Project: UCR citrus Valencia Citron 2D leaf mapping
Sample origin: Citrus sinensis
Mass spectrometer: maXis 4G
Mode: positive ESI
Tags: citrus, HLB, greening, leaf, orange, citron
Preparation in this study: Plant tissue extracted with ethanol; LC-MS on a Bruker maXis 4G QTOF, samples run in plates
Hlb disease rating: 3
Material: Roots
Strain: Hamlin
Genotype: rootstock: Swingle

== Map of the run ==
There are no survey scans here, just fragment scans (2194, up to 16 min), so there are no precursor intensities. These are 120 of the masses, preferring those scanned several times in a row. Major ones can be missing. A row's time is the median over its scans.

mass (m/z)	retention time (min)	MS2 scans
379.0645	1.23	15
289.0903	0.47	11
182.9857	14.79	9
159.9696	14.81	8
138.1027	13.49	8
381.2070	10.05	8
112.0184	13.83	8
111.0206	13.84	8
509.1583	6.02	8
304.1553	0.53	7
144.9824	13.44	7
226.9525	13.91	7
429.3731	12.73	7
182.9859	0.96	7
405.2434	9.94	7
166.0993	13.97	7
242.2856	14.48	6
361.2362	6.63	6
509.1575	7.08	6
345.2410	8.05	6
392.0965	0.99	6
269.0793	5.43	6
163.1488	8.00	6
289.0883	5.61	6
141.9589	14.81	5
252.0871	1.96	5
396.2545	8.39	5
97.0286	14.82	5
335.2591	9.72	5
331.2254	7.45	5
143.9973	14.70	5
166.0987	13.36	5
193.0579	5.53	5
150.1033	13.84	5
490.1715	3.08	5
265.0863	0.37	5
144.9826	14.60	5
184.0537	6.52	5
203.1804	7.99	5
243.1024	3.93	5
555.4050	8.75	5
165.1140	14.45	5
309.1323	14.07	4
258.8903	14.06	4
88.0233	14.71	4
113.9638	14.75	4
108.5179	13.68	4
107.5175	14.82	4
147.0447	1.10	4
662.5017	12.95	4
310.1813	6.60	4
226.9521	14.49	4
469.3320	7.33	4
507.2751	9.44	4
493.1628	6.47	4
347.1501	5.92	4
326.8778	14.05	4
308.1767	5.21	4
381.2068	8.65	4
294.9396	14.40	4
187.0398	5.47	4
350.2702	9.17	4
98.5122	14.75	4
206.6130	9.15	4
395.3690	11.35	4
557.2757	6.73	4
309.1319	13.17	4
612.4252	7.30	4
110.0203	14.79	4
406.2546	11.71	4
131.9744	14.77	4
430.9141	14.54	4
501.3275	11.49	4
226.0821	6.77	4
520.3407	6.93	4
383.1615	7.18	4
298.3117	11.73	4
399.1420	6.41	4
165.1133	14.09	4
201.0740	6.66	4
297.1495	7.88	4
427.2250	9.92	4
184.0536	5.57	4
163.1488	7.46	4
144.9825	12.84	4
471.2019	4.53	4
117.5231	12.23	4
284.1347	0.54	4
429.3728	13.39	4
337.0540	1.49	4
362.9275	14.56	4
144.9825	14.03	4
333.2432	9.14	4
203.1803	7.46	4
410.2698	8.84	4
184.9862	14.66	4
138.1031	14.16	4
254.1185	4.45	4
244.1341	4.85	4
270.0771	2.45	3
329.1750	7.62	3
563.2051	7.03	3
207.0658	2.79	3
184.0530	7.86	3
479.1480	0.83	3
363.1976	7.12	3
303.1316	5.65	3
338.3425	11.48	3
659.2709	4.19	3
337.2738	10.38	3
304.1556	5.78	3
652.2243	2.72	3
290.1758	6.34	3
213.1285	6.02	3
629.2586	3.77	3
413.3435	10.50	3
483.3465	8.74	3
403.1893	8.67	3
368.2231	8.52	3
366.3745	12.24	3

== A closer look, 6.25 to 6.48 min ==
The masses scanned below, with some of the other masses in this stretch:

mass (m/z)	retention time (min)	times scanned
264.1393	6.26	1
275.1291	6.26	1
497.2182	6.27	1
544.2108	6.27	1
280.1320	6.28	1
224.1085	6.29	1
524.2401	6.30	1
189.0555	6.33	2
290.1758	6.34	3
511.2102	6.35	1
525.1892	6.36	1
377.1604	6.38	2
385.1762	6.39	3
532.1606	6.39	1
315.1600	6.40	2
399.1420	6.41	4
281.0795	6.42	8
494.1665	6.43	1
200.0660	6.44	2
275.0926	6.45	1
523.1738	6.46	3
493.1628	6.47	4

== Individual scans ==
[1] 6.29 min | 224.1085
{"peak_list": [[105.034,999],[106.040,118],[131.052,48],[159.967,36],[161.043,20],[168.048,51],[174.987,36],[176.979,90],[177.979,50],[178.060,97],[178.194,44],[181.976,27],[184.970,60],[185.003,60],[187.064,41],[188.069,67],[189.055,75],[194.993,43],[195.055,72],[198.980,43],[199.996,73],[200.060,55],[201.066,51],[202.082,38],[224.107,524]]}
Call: Composition C15H14NO+; not identified further. A better scan would help confirm this.
Annotated peaks:
m/z 105.034 C7H5O+
m/z 224.107 C15H14NO+ precursor

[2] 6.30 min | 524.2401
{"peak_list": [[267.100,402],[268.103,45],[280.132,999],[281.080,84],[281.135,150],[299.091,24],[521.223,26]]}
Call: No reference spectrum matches. Candidate ion formulas, none certain: C26H39NO8P+, score 0.09.

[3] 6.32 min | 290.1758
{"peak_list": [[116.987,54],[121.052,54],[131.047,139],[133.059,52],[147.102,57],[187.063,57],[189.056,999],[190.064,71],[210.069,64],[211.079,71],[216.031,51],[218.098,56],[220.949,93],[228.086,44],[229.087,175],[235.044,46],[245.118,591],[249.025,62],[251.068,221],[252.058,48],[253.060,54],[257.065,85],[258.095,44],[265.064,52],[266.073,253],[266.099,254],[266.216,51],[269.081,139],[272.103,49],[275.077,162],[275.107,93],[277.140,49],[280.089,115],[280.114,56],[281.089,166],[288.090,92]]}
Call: Best ion formula, uncertain: C17H24NO3+.

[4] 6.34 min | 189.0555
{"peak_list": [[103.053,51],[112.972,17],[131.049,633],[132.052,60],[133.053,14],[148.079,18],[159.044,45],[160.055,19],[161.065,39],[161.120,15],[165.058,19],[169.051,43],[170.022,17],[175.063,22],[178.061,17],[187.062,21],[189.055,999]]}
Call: Likely formula C11H8O3 ([M+H]+, ion C11H9O3+). A better scan would help confirm this.
Annotated peaks:
m/z 131.049 C9H7O+ (C2H2O2 lost)
m/z 159.044 C10H7O2+ (CH2O lost)
m/z 189.055 C11H9O3+ precursor

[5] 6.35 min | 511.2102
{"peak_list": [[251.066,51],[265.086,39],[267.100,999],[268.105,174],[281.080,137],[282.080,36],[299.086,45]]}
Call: Composition C30H32NaO6+; not identified further.
Annotated peaks:
m/z 251.066 C14H12NaO3+

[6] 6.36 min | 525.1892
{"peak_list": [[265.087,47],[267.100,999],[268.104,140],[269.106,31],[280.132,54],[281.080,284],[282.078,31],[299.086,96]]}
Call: Best ion formula, uncertain: C30H30NaO7+.
Annotated peaks:
m/z 265.087 C17H13O3+
m/z 267.100 C15H16NaO3+

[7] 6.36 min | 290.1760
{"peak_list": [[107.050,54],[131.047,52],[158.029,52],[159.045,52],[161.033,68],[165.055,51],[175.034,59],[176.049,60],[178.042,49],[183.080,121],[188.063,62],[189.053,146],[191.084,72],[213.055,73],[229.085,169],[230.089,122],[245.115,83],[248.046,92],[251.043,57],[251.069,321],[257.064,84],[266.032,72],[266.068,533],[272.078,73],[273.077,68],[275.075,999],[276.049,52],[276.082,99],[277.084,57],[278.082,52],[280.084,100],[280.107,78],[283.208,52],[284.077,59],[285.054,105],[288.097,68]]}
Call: Composition C17H24NO3+; not identified further. A better scan would help confirm this. Some main peaks are unassigned, so the spectrum may be mixed.

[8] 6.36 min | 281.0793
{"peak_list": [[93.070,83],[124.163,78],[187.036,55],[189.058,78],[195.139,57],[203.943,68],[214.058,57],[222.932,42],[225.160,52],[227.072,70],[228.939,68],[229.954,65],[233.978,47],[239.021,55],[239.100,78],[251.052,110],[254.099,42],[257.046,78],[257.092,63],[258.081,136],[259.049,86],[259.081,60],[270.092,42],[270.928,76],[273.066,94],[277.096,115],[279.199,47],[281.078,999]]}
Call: Best ion formula, uncertain: C15H14NaO4+. Another ion of the same compound would help confirm this.

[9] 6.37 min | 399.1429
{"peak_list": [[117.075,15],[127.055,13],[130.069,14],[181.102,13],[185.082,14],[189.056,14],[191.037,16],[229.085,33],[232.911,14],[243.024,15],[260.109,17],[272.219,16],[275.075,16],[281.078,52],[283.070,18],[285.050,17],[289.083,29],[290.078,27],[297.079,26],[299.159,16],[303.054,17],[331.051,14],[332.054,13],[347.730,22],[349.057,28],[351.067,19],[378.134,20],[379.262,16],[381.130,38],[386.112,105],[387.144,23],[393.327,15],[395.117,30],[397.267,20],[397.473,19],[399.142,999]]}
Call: Composition C20H24NaO7+; not identified further. A better scan would help confirm this.

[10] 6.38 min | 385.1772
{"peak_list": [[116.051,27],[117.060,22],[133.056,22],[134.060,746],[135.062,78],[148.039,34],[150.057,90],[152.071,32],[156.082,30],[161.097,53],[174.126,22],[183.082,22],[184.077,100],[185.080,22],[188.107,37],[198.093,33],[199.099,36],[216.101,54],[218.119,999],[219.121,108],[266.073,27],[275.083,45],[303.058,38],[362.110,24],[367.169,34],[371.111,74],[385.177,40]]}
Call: Likely formula C21H24N2O5 ([M+H]+, ion C21H25N2O5+).
Annotated peaks:
m/z 134.060 C8H8NO+
m/z 161.097 C11H13O+
m/z 184.077 C12H10NO+
m/z 216.101 C13H14NO2+
m/z 218.119 C13H16NO2+
m/z 385.177 C21H25N2O5+ precursor

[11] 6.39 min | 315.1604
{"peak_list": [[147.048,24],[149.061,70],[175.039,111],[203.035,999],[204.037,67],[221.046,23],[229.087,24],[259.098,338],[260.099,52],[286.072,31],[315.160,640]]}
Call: Likely formula C19H22O4 ([M+H]+, ion C19H23O4+).
Annotated peaks:
m/z 149.061 C9H9O2+
m/z 175.039 C10H7O3+
m/z 203.035 C11H7O4+
m/z 259.098 C15H15O4+ (C4H8 lost)
m/z 315.160 C19H23O4+ precursor
Candidates for C19H22O4 [M+H]+, with the chance of each:
Eriosemation, CC(C)=CCc1c(O)c(CC=C(C)C)c2occc(=O)c2c1O 0.23
none of these 0.77

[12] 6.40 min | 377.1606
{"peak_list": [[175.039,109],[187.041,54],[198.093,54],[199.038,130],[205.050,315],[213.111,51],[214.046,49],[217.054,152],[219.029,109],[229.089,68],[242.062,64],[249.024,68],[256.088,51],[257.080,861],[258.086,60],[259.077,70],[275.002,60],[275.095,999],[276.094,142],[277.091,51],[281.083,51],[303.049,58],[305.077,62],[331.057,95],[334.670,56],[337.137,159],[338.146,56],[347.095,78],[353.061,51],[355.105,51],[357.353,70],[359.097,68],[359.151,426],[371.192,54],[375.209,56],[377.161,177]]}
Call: Composition C20H25O7+; not identified further. A better scan would help confirm this.
Annotated peaks:
m/z 175.039 C10H7O3+
m/z 187.041 C11H7O3+
m/z 199.038 C12H7O3+
m/z 205.050 C11H9O4+
m/z 219.029 C11H7O5+
m/z 257.080 C15H13O4+
m/z 259.077 C18H11O2+
m/z 281.083 C17H13O4+
m/z 359.151 C20H23O6+ (H2O lost)
m/z 377.161 C20H25O7+ precursor
Candidates for C20H24O7 [M+H]+, with the chance of each:
Grandmarin isovalerate, COc1cc2c(c3oc(=O)ccc13)C(O)C(OC(=O)CC(C)C)C(C)(C)O2 0.08
C=C(COC(=O)C(C)(C)C)C(O)C(O)c1c(OC)ccc2ccc(=O)oc12 0.03
none of these 0.89

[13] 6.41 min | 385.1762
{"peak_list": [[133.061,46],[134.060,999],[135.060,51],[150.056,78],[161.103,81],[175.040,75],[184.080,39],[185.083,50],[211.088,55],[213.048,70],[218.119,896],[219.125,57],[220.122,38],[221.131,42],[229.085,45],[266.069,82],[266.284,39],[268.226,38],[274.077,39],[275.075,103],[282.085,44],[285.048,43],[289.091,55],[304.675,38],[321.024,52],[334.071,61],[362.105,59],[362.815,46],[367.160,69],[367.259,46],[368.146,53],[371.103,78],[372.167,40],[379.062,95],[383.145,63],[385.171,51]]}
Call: Likely formula C21H24N2O5 ([M+H]+, ion C21H25N2O5+).
Annotated peaks:
m/z 133.061 C4H9N2O3+
m/z 134.060 C8H8NO+
m/z 150.056 C8H8NO2+
m/z 175.040 C10H7O3+
m/z 211.088 C13H11N2O+
m/z 218.119 C13H16NO2+
m/z 221.131 C17H17+
m/z 229.085 C14H13O3+

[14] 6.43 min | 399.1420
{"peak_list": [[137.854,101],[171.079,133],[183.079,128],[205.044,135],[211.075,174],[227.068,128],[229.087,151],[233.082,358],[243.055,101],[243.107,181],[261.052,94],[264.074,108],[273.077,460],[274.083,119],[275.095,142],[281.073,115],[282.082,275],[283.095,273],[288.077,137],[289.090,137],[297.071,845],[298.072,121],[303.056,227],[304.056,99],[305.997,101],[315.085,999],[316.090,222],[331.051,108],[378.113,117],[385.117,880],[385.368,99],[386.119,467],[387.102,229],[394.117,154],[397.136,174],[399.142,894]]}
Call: Best ion formula, uncertain: C20H24NaO7+. A better scan would help confirm this.

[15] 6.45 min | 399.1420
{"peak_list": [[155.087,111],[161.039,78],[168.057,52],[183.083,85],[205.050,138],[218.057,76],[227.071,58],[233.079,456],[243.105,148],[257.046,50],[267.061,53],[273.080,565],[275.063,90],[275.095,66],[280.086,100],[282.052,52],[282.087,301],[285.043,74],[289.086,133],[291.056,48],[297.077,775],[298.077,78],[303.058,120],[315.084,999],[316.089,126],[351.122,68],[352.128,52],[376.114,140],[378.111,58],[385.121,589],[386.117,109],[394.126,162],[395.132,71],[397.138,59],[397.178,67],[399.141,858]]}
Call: Likely formula C20H24O7 ([M+Na]+, ion C20H24NaO7+).
Annotated peaks:
m/z 155.087 C12H11+
m/z 183.083 C13H11O+
m/z 205.050 C11H9O4+
m/z 227.071 C14H11O3+
m/z 233.079 C11H14NaO4+
m/z 257.046 C14H9O5+
m/z 267.061 C14H12NaO4+
m/z 297.077 C17H13O5+
m/z 351.122 C19H20NaO5+ (CH4O2 lost)

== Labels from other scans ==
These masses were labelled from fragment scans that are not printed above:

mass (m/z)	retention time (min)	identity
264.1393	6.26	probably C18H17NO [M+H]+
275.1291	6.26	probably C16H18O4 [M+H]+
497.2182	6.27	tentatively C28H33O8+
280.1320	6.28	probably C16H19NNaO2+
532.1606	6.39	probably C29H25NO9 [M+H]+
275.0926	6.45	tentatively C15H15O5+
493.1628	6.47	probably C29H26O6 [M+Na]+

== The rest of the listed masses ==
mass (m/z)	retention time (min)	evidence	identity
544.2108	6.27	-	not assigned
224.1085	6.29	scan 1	probably C15H14NO+
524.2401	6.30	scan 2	not assigned
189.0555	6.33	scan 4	probably C11H8O3 [M+H]+
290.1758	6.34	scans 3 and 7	tentatively C17H24NO3+
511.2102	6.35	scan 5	C30H32NaO6+
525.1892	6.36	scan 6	tentatively C30H30NaO7+
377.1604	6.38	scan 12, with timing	probably [M+H]+ of the molecule that gives 399.1420 (C20H24O7)
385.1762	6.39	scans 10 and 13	probably C21H24N2O5 [M+H]+
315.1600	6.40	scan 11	probably C19H22O4 [M+H]+
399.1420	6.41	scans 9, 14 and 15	probably C20H24O7 [M+Na]+
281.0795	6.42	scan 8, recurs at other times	tentatively C15H14NaO4+ (perhaps background, or a peak's tail)
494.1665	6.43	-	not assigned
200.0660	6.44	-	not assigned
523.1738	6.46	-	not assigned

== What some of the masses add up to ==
- At 6.41 min, 2 masses probably come from one molecule, C20H24O7: 399.1420 [M+Na]+ and 377.1604 [M+H]+.